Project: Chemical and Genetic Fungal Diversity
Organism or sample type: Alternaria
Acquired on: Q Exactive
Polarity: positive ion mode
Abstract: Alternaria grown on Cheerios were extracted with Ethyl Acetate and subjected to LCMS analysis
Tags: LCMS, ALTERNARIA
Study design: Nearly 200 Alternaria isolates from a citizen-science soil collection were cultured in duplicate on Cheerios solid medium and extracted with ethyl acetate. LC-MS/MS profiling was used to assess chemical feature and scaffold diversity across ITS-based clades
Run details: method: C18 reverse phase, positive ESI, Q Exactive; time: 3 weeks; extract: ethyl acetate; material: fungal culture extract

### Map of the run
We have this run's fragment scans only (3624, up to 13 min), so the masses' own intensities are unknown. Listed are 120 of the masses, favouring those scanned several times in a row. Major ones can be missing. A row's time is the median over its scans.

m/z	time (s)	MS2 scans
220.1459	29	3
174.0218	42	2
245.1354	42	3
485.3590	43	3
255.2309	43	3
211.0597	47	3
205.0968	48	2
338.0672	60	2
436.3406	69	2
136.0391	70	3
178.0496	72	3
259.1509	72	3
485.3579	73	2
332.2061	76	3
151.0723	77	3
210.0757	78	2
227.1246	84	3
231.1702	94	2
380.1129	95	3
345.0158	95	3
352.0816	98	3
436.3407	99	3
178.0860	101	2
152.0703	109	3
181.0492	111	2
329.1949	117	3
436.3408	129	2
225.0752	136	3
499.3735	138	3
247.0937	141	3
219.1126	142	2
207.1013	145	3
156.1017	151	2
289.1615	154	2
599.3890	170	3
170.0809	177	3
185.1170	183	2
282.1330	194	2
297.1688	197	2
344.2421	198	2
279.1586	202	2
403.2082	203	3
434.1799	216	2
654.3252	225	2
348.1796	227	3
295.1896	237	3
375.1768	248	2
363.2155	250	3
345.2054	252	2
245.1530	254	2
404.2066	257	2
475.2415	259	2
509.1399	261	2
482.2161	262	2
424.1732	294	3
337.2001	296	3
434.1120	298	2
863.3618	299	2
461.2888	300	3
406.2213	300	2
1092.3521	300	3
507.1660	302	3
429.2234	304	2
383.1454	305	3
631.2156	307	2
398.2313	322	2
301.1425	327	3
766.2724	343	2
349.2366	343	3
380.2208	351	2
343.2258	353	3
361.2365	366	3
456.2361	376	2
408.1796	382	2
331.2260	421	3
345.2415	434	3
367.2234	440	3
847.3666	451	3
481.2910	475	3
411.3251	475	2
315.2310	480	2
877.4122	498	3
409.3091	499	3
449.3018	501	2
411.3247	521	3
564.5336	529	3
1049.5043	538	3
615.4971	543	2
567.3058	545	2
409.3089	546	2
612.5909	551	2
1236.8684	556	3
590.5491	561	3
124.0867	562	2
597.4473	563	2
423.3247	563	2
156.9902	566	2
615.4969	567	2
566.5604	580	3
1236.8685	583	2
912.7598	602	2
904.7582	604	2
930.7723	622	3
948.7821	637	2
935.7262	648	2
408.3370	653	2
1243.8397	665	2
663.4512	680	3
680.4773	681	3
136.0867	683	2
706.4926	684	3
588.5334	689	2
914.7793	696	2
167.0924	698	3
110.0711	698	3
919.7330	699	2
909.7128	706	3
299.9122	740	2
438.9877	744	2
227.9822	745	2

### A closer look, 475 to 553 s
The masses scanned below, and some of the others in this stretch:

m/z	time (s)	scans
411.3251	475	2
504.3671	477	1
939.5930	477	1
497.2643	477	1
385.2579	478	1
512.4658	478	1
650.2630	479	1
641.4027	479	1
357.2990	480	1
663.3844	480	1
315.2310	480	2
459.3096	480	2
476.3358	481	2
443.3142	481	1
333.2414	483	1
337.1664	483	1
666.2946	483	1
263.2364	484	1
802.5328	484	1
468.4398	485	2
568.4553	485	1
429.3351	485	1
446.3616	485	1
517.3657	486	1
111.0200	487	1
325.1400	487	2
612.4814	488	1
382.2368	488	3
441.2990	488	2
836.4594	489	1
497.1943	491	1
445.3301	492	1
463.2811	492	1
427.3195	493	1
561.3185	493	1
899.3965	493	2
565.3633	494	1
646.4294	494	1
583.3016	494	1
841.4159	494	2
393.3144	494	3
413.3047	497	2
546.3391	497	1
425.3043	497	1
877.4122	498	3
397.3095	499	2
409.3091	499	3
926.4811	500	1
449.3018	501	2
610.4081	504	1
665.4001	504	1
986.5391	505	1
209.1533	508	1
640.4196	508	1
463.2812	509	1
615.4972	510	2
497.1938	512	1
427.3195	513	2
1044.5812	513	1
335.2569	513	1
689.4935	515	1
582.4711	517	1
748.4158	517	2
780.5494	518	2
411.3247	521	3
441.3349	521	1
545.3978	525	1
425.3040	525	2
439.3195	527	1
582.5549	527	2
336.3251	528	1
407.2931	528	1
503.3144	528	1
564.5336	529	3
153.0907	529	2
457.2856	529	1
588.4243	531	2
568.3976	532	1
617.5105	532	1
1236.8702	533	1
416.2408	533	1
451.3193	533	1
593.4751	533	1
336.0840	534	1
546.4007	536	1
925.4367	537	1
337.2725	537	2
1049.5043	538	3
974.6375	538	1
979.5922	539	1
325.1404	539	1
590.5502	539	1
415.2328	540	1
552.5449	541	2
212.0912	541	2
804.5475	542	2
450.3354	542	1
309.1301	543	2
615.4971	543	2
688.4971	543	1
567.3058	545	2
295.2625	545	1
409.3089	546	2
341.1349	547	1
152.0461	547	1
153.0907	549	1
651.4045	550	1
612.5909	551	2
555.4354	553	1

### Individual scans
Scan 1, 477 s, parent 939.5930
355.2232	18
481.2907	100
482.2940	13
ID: [2M+Na]+ of C28H42O5; a weak lead is Chaxine B, CC(C)C(C)C=CC(C)C1CCC2C(=CC(=O)OC3(C)CCC(O)CC3=O)C(=O)CCC21C or something close to it. Another ion of the same compound would help confirm this.
Peaks:
355.2232: C21H32NaO3+
481.2907: C28H42NaO5+

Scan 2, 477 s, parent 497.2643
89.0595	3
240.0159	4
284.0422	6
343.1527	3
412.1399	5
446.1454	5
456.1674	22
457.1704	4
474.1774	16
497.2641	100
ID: Elutes with scan 1, and together they fit one molecule, C28H42O5, as [2M+Na]+ there and [M+K]+ here. The ion is then C28H42KO5+.

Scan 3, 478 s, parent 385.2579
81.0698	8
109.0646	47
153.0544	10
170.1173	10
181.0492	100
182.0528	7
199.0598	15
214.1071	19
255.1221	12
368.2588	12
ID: Ion formula probably C21H37O6+.
Peaks:
81.0698: C6H9+
109.0646: C7H9O+
153.0544: C8H9O3+
181.0492: C9H9O4+
199.0598: C9H11O5+ (C12H26O lost)
255.1221: C13H19O5+ (C8H18O lost)

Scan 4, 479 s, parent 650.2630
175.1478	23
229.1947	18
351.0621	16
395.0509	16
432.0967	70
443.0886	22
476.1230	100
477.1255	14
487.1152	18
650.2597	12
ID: No annotation.

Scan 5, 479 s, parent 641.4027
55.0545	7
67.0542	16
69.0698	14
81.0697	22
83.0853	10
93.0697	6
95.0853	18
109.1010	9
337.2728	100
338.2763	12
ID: Ion formula probably C36H58NaO8+. A better scan would help confirm this.
Peaks:
55.0545: C4H7+
67.0542: C5H7+
69.0698: C5H9+
81.0697: C6H9+
83.0853: C6H11+
93.0697: C7H9+
95.0853: C7H11+
109.1010: C8H13+
337.2728: C21H37O3+

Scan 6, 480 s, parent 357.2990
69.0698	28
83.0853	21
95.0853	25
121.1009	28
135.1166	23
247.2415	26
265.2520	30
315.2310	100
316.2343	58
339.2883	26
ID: Composition C21H41O4+; not identified further.
Peaks:
69.0698: C5H9+
83.0853: C6H11+
95.0853: C7H11+
121.1009: C9H13+
135.1166: C10H15+
247.2415: C18H31+
265.2520: C18H33O+ (C3H8O3 lost)
339.2883: C21H39O3+ (H2O lost)

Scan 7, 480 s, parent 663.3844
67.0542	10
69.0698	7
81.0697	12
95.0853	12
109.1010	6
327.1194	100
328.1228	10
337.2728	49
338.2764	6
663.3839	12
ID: Ranked ion formulas (unconfirmed): C38H56NaO8+, score 0.10. Fragments with one fitting formula: 109.1010 C8H13+, 95.0853 C7H11+, 81.0697 C6H9+, 69.0698 C5H9+, 67.0542 C5H7+.

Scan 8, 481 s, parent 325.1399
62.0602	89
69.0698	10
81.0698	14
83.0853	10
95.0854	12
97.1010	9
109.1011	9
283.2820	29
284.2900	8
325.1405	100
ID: Ion formula probably C18H22NaO4+. Another ion of the same compound would help confirm this.

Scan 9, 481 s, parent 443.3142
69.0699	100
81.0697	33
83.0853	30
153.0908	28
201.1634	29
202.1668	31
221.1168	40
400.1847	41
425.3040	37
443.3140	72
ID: Ion formula probably C28H43O4+.
Peaks:
69.0699: C5H9+
81.0697: C6H9+
83.0853: C6H11+
153.0908: C9H13O2+
201.1634: C15H21+
221.1168: C13H17O3+
425.3040: C28H41O3+ (H2O lost)
443.3140: C28H43O4+ precursor

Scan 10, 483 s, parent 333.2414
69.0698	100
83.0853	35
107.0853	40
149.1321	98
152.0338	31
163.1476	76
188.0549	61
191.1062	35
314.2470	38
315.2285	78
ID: Likely formula C21H32O3 ([M+H]+, ion C21H33O3+).
Possible structures for C21H32O3 [M+H]+ (probability):
Demethylincisterol A3, CC(C)C(C)C=CC(C)C1CCC2C3=CC(=O)OC3(O)CCC21C, p=0.33
Camphosterol A, CC(C=CC(C)C1CCC2C3=CC(=O)OC3CCC21C)C(C)CO, p=0.12
Fusariumin C, CCC(C)C(C)C=CC(C)C1CCC2=C(C(=O)O)C(=O)CCC21C, p=0.05
Fusosteride A, CC(C)C(C)C=CC(C)C1CCC2=C(CC(=O)O)C(=O)CCC21C, p=0.05
other, p=0.45
Peaks:
69.0698: C5H9+
83.0853: C6H11+
107.0853: C8H11+
149.1321: C11H17+ (C10H16O3 lost)
163.1476: C12H19+ (C9H14O3 lost)
191.1062: C12H15O2+ (C9H18O lost)

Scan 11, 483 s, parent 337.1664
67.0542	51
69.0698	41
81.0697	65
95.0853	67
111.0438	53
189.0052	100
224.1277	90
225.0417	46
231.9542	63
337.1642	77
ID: Likely metal adduct ion.

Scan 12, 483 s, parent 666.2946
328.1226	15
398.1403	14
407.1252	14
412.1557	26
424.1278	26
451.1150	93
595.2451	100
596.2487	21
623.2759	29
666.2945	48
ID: Unassigned.

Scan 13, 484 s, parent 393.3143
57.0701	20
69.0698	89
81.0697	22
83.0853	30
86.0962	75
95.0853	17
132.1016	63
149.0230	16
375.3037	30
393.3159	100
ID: Precursor loses H2O to 375.3037. Fragments with one fitting formula: 132.1016 C6H14NO2+, 95.0853 C7H11+, 86.0962 C5H12N+, 83.0853 C6H11+, 81.0697 C6H9+, 69.0698 C5H9+, 57.0701 C4H9+.

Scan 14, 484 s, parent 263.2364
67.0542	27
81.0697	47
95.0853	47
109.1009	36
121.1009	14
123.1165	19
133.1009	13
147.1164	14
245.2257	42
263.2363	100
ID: Composition C18H31O+; not identified further.
Peaks:
67.0542: C5H7+ (C13H24O lost)
81.0697: C6H9+ (C12H22O lost)
95.0853: C7H11+ (C11H20O lost)
109.1009: C8H13+ (C10H18O lost)
121.1009: C9H13+ (C9H18O lost)
123.1165: C9H15+ (C9H16O lost)
133.1009: C10H13+ (C8H18O lost)
147.1164: C11H15+ (C7H16O lost)
245.2257: C18H29+ (H2O lost)
263.2363: C18H31O+ precursor

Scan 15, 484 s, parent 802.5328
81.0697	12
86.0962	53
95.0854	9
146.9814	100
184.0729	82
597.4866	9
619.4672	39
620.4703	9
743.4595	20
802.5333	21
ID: Composition C44H78NNaO8P+; not identified further.
Peaks:
81.0697: C6H9+
86.0962: C5H12N+
95.0854: C7H11+
146.9814: C2H5NaO4P+
597.4866: C39H65O4+
743.4595: C41H69NaO8P+ (C3H9N lost)
802.5333: C44H78NNaO8P+ precursor

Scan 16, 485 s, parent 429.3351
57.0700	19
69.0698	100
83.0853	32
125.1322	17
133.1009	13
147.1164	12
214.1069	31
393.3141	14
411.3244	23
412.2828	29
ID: Likely formula C28H44O3 ([M+H]+, ion C28H45O3+).
Possible structures for C28H44O3 [M+H]+ (probability):
Ergosterol peroxide, CC(C)C(C)C=CC(C)C1CCC2C1(C)CCC1C23C=CC2(CC(O)CCC12C)OO3, p=0.16
3beta,5alpha-dihydroxyergosta-7,22-dien-6-one, CC(C)C(C)C=CC(C)C1CCC2C3=CC(=O)C4(O)CC(O)CCC4(C)C3CCC21C, p=0.06
other, p=0.78
Peaks:
57.0700: C4H9+
69.0698: C5H9+
83.0853: C6H11+
125.1322: C9H17+
133.1009: C10H13+
147.1164: C11H15+
393.3141: C28H41O+ (2 H2O lost)
411.3244: C28H43O2+ (H2O lost)

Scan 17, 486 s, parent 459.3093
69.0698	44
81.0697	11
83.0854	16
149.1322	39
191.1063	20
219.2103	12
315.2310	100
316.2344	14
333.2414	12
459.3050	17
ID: Comes out with scan 1, and the two masses fit one molecule, C28H42O5, as [2M+Na]+ there and [M+H]+ here. [M+H]+ of C28H42O5; a weak lead is Chaxine B, CC(C)C(C)C=CC(C)C1CCC2C(=CC(=O)OC3(C)CCC(O)CC3=O)C(=O)CCC21C or something close to it. Likely class: Prenol lipids.
Possible structures for C28H42O5 [M+H]+ (probability):
Chaxine B, CC(C)C(C)C=CC(C)C1CCC2C(=CC(=O)OC3(C)CCC(O)CC3=O)C(=O)CCC21C, p=0.41
CC(C)C(C)C=CC(C)C1CCC2C(=CC(=O)OC3CCC(C)(O)C(=O)C3)C(=O)CCC21C, p=0.16
other, p=0.43
Peaks:
69.0698: C5H9+
81.0697: C6H9+
83.0854: C6H11+
149.1322: C11H17+
191.1063: C12H15O2+
219.2103: C16H27+
315.2310: C21H31O2+ (C7H12O3 lost)
333.2414: C21H33O3+ (C7H10O2 lost)
459.3050: C28H43O5+ precursor

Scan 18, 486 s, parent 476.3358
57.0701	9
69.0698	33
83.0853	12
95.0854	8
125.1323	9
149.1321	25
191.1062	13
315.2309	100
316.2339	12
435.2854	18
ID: Elutes with scan 1, and together they fit one molecule, C28H42O5, as [2M+Na]+ there and [M+NH4]+ here. [M+NH4]+ of C28H42O5; a weak lead is Chaxine B, CC(C)C(C)C=CC(C)C1CCC2C(=CC(=O)OC3(C)CCC(O)CC3=O)C(=O)CCC21C or something close to it.
Possible structures for C28H42O5 [M+NH4]+ (probability):
Chaxine B, CC(C)C(C)C=CC(C)C1CCC2C(=CC(=O)OC3(C)CCC(O)CC3=O)C(=O)CCC21C, p=0.41
CC(C)C(C)C=CC(C)C1CCC2C(=CC(=O)OC3CCC(C)(O)C(=O)C3)C(=O)CCC21C, p=0.06
other, p=0.53
Peaks:
57.0701: C4H9+
69.0698: C5H9+
83.0853: C6H11+
95.0854: C7H11+
125.1323: C9H17+
149.1321: C11H17+
191.1062: C12H15O2+
315.2309: C21H31O2+ (C7H15NO3 lost)

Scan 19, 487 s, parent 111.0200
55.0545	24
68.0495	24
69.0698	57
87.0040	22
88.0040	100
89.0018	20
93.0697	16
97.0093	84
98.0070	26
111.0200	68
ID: No annotation.

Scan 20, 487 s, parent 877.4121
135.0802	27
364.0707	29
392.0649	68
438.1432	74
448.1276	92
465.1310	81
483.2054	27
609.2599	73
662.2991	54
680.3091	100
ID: Fragments with one fitting formula: 135.0802 C9H11O+.

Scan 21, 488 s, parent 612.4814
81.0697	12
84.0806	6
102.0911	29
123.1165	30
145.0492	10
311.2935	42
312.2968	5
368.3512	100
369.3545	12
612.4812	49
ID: Ion formula probably C35H66NO7+.
Possible structures for C35H65NO7 [M+H]+ (probability):
CCCCCCCCCCCCCCCCCC(=O)OCCN1C(C)(C)CC(OC(=O)CCC(=O)OCCO)CC1(C)C (in silico), p=0.20
other, p=0.80
Peaks:
81.0697: C6H9+
84.0806: C5H10N+
102.0911: C5H12NO+
123.1165: C9H15+
145.0492: C6H9O4+
311.2935: C20H39O2+
368.3512: C23H46NO2+
612.4812: C35H66NO7+ precursor

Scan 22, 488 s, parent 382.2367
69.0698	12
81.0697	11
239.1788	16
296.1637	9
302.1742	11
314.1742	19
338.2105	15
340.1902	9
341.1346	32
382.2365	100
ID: Composition C24H32NO3+; not identified further.
Peaks:
69.0698: C5H9+
81.0697: C6H9+
239.1788: C18H23+ (C6H9NO3 lost)
296.1637: C19H22NO2+ (C5H10O lost)
302.1742: C18H24NO3+ (C6H8 lost)
314.1742: C19H24NO3+ (C5H8 lost)
338.2105: C22H28NO2+ (C2H4O lost)
340.1902: C21H26NO3+ (C3H6 lost)
382.2365: C24H32NO3+ precursor

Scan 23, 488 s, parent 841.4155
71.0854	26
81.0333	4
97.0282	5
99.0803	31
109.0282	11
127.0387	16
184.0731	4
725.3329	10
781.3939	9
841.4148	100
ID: Ion formula probably C40H66NaO17+.
Peaks:
71.0854: C5H11+
81.0333: C5H5O+
97.0282: C5H5O2+
99.0803: C6H11O+
109.0282: C6H5O2+
127.0387: C6H7O3+
725.3329: C34H54NaO15+ (C6H12O2 lost)
781.3939: C38H62NaO15+ (C2H4O2 lost)
841.4148: C40H66NaO17+ precursor

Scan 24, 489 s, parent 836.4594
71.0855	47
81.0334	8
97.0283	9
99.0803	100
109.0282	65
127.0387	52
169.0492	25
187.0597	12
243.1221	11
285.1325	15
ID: Fragments with one fitting formula: 169.0492 C8H9O4+, 127.0387 C6H7O3+, 109.0282 C6H5O2+, 99.0803 C6H11O+, 97.0283 C5H5O2+, 81.0334 C5H5O+, 71.0855 C5H11+.

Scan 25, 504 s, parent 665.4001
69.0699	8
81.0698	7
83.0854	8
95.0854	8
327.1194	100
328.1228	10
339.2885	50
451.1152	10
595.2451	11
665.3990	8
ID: Fragments with one fitting formula: 95.0854 C7H11+, 83.0854 C6H11+, 81.0698 C6H9+, 69.0699 C5H9+.

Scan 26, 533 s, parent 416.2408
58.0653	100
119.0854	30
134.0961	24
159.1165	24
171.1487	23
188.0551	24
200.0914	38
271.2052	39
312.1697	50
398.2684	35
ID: Ion formula probably C24H34NO5+. A better scan would help confirm this.
Peaks:
58.0653: C3H8N+
119.0854: C9H11+
134.0961: C9H12N+
159.1165: C12H15+
188.0551: C7H10NO5+
200.0914: C9H14NO4+
271.2052: C19H27O+ (C5H7NO4 lost)

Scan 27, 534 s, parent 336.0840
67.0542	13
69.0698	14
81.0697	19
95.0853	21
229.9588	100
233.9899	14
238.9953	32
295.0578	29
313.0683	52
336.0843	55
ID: Fragments with one fitting formula: 95.0853 C7H11+, 81.0697 C6H9+, 69.0698 C5H9+, 67.0542 C5H7+.

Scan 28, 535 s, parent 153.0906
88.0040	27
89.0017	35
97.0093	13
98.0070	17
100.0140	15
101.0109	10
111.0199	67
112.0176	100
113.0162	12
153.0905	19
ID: Composition C9H13O2+; not identified further. A better scan would help confirm this. Much of the strong signal is not assigned to this ion.

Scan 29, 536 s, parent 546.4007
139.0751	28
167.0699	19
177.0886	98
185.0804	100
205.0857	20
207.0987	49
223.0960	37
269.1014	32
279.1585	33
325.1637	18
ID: Ion formula probably C29H56NO8+.
Peaks:
139.0751: C8H11O2+
167.0699: C9H11O3+
185.0804: C9H13O4+
205.0857: C12H13O3+
223.0960: C12H15O4+
269.1014: C13H17O6+
279.1585: C16H23O4+

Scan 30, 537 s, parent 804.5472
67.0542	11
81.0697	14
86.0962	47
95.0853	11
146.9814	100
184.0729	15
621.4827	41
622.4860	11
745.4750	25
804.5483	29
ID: Tentatively the lipid PC 36:4 (C44H80NO8P, [M+Na]+).
Peaks:
67.0542: C5H7+
81.0697: C6H9+
86.0962: C5H12N+
95.0853: C7H11+
146.9814: C2H5NaO4P+
745.4750: C41H71NaO8P+ (C3H9N lost)
804.5483: C44H80NNaO8P+ precursor

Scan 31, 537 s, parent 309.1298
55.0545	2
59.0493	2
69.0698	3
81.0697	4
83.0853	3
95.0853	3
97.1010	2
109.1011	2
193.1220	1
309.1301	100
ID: Likely formula C14H22O6 ([M+Na]+, ion C14H22NaO6+).
Peaks:
55.0545: C4H7+
59.0493: C3H7O+
69.0698: C5H9+
81.0697: C6H9+
83.0853: C6H11+
95.0853: C7H11+
97.1010: C7H13+
109.1011: C8H13+
193.1220: C12H17O2+ (C2H5NaO4 lost)
309.1301: C14H22NaO6+ precursor

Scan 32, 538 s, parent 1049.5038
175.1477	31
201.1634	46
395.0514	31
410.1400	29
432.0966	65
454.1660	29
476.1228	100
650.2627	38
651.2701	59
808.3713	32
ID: Not annotated.

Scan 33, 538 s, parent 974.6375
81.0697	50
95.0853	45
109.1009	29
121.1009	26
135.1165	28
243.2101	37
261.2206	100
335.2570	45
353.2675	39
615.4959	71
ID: Fragments with one fitting formula: 135.1165 C10H15+, 121.1009 C9H13+, 109.1009 C8H13+, 95.0853 C7H11+, 81.0697 C6H9+.

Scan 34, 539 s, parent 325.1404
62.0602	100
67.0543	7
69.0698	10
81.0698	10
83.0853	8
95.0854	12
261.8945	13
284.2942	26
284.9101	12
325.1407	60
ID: Ion formula probably C18H22NaO4+. Another ion of the same compound would help confirm this. Much of the strong signal is not assigned to this ion.

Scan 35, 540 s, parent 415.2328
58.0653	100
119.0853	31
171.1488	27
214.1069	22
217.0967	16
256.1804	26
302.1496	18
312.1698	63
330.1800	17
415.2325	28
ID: [M+H]+ of C22H30N4O4; a weak lead is Tentoxin, CC(C)CC1NC(=O)C(C)N(C)C(=O)CNC(=O)C(=Cc2ccccc2)N(C)C1=O or something close to it.
Peaks:
58.0653: C3H8N+
119.0853: C9H11+
171.1488: C9H19N2O+
214.1069: C10H16NO4+
217.0967: C12H13N2O2+ (C10H18N2O2 lost)
256.1804: C16H22N3+ (C6H9NO4 lost)
302.1496: C16H20N3O3+ (C6H11NO lost)
312.1698: C18H22N3O2+ (C4H9NO2 lost)
330.1800: C18H24N3O3+ (C4H7NO lost)
415.2325: C22H31N4O4+ precursor

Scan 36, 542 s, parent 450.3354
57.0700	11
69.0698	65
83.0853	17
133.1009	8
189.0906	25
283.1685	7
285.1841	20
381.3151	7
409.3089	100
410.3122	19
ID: Ranked ion formulas (unconfirmed): C30H44NO2+, score 0.83. Assuming C30H44NO2+: assigned ions: 409.3089 C28H41O2+, 381.3151 C27H41O+, 285.1841 C19H25O2+, 283.1685 C19H23O2+, 189.0906 C12H13O2+, 133.1009 C10H13+, 83.0853 C6H11+, 69.0698 C5H9+, 57.0700 C4H9+.

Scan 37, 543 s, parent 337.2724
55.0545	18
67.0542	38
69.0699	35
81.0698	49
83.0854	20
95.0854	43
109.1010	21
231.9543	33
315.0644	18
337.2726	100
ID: Tentatively the lipid MG 18:2 (C21H38O4, [M+H-H2O]+).
Peaks:
55.0545: C4H7+
67.0542: C5H7+
69.0699: C5H9+
81.0698: C6H9+
83.0854: C6H11+
95.0854: C7H11+
109.1010: C8H13+
337.2726: C21H37O3+ precursor

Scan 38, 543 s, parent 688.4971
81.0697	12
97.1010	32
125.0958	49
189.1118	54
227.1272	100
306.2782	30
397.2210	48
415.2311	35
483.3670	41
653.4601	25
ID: Composition C37H70NO10+; not identified further. Likely class: Glycerolipids.
Peaks:
81.0697: C6H9+
97.1010: C7H13+
125.0958: C8H13O+
189.1118: C9H17O4+
227.1272: C12H19O4+
306.2782: C20H36NO+
415.2311: C21H35O8+
483.3670: C28H51O6+
653.4601: C37H65O9+ (H2O + NH3 lost)

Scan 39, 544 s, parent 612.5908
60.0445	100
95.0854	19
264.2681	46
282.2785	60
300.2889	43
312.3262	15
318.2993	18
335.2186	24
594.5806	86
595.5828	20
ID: Tentatively the lipid Cer 38:0;O3 (C38H77NO4, [M+H]+).
Peaks:
60.0445: C2H6NO+
95.0854: C7H11+
264.2681: C18H34N+
282.2785: C18H36NO+
300.2889: C18H38NO2+
312.3262: C20H42NO+
318.2993: C18H40NO3+
594.5806: C38H76NO3+ (H2O lost)

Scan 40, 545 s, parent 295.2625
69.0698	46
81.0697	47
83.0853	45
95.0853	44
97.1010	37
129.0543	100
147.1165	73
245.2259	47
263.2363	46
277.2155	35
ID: Composition C19H35O2+; not identified further. Likely class: Fatty Acyls.
Peaks:
69.0698: C5H9+
81.0697: C6H9+
83.0853: C6H11+
95.0853: C7H11+
97.1010: C7H13+ (C12H22O2 lost)
147.1165: C11H15+
245.2259: C18H29+
263.2363: C18H31O+ (CH4O lost)

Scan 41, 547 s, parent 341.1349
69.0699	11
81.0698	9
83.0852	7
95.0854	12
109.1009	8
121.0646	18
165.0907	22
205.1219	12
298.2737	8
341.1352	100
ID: Ion formula probably C18H22NaO5+. A better scan would help confirm this.
Possible structures for C18H22O5 [M+Na]+ (probability):
Zearalenone, CC1CCCC(=O)CCCC=Cc2cc(O)cc(O)c2C(=O)O1, p=0.12
other, p=0.88
Peaks:
69.0699: C5H9+
81.0698: C6H9+
83.0852: C6H11+
95.0854: C7H11+
109.1009: C8H13+
121.0646: C8H9O+
165.0907: C10H13O2+ (C8H9NaO3 lost)
205.1219: C13H17O2+ (C5H5NaO3 lost)
341.1352: C18H22NaO5+ precursor

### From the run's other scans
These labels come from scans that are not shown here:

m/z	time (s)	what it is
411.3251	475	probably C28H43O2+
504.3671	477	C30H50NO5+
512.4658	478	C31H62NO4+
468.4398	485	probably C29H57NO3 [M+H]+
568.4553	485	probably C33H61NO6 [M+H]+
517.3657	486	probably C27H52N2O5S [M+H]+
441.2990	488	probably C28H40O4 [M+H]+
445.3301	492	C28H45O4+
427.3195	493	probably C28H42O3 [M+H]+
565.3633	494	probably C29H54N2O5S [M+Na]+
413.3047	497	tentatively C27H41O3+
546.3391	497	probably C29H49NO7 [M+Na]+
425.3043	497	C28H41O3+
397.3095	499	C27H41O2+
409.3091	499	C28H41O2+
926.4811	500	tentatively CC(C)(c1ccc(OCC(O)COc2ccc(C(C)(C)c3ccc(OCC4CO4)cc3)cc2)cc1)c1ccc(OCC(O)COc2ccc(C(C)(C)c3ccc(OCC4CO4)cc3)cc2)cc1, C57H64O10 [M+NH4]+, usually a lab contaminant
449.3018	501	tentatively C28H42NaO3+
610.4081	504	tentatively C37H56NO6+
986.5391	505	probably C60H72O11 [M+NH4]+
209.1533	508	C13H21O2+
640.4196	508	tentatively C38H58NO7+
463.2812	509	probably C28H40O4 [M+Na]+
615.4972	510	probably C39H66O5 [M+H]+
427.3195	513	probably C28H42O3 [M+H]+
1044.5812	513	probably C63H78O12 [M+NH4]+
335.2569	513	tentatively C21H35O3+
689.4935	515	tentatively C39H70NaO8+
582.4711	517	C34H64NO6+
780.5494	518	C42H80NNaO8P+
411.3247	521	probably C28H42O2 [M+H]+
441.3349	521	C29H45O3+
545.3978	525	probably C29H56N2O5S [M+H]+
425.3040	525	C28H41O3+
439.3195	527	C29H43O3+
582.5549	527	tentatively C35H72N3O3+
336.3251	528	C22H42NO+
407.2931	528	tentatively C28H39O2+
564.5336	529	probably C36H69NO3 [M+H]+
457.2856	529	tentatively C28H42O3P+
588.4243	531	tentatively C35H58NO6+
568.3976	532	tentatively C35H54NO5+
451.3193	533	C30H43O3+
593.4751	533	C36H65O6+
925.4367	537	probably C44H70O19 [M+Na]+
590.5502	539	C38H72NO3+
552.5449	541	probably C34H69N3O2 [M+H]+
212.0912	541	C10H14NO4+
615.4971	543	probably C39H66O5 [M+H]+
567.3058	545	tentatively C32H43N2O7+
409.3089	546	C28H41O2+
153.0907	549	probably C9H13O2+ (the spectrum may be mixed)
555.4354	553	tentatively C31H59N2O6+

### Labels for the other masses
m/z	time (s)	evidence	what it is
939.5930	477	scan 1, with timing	probably [2M+Na]+ of the molecule that gives 459.3096 (tentatively Chaxine B or an isomer)
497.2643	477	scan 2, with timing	probably [M+K]+ of the molecule that gives 459.3096 (tentatively Chaxine B or an isomer)
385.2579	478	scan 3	tentatively C21H37O6+
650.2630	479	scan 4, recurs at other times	unassigned (perhaps background, or a peak's tail)
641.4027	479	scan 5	tentatively C36H58NaO8+
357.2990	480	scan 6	C21H41O4+
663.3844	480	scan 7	unassigned
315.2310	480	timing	probably [M+H-H2O]+ of the molecule that gives 333.2414 (C21H32O3)
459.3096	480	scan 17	tentatively Chaxine B or an isomer, C28H42O5 [M+H]+
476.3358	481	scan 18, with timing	probably [M+NH4]+ of the molecule that gives 459.3096 (tentatively Chaxine B or an isomer)
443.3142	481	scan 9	tentatively C28H43O4+
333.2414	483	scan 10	probably C21H32O3 [M+H]+
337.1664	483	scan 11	probably a metal adduct ion
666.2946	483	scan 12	unassigned
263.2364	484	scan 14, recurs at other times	C18H31O+ (perhaps background, or a peak's tail)
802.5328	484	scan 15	C44H78NNaO8P+
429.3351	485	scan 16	probably C28H44O3 [M+H]+
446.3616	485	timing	probably [M+NH4]+ of the molecule that gives 429.3351 (C28H44O3)
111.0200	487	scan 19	unassigned
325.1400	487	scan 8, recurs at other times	tentatively C18H22NaO4+ (perhaps background, or a peak's tail)
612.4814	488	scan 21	tentatively C35H66NO7+
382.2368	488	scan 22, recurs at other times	C24H32NO3+ (perhaps background, or a peak's tail)
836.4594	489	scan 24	unassigned
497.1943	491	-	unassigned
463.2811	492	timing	probably [M+Na]+ of the molecule that gives 441.2990 (C28H40O4)
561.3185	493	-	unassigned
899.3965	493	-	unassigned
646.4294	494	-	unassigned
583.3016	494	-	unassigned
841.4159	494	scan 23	tentatively C40H66NaO17+
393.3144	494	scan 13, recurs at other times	unassigned (perhaps background, or a peak's tail)
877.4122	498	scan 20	unassigned
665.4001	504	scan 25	unassigned
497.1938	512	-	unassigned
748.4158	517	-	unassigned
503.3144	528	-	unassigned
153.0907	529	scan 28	probably C9H13O2+ (the spectrum may be mixed)
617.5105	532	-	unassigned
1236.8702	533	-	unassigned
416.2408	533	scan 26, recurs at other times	tentatively C24H34NO5+ (perhaps background, or a peak's tail)
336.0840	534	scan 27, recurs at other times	unassigned (perhaps background, or a peak's tail)
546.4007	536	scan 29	tentatively C29H56NO8+
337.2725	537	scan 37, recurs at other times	tentatively MG 18:2, C21H38O4 [M+H-H2O]+ (perhaps background, or a peak's tail)
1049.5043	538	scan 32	unassigned
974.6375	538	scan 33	unassigned
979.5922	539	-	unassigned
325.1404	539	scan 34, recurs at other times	tentatively C18H22NaO4+ (the spectrum may be mixed) (perhaps background, or a peak's tail)
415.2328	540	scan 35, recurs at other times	tentatively Tentoxin or an isomer, C22H30N4O4 [M+H]+ (perhaps background, or a peak's tail)
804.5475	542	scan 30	tentatively PC 36:4, C44H80NO8P [M+Na]+
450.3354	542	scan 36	unassigned
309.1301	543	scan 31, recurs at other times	probably C14H22O6 [M+Na]+ (perhaps background, or a peak's tail)
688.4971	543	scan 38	C37H70NO10+
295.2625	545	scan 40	C19H35O2+
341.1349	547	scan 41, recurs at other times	tentatively C18H22NaO5+ (perhaps background, or a peak's tail)
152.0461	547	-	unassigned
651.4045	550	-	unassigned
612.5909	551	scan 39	tentatively Cer 38:0;O3, C38H77NO4 [M+H]+

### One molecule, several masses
- At 480 s, 4 masses probably come from one molecule, tentatively Chaxine B or an isomer (C28H42O5): 459.3096 [M+H]+, 476.3358 [M+NH4]+, 497.2643 [M+K]+ and 939.5930 [2M+Na]+.
- At 483 s, 2 masses probably come from one molecule, C21H32O3: 333.2414 [M+H]+ and 315.2310 [M+H-H2O]+.
- At 485 s, 2 masses probably come from one molecule, C28H44O3: 429.3351 [M+H]+ and 446.3616 [M+NH4]+.
- At 488 s, 2 masses probably come from one molecule, C28H40O4: 441.2990 [M+H]+ and 463.2811 [M+Na]+.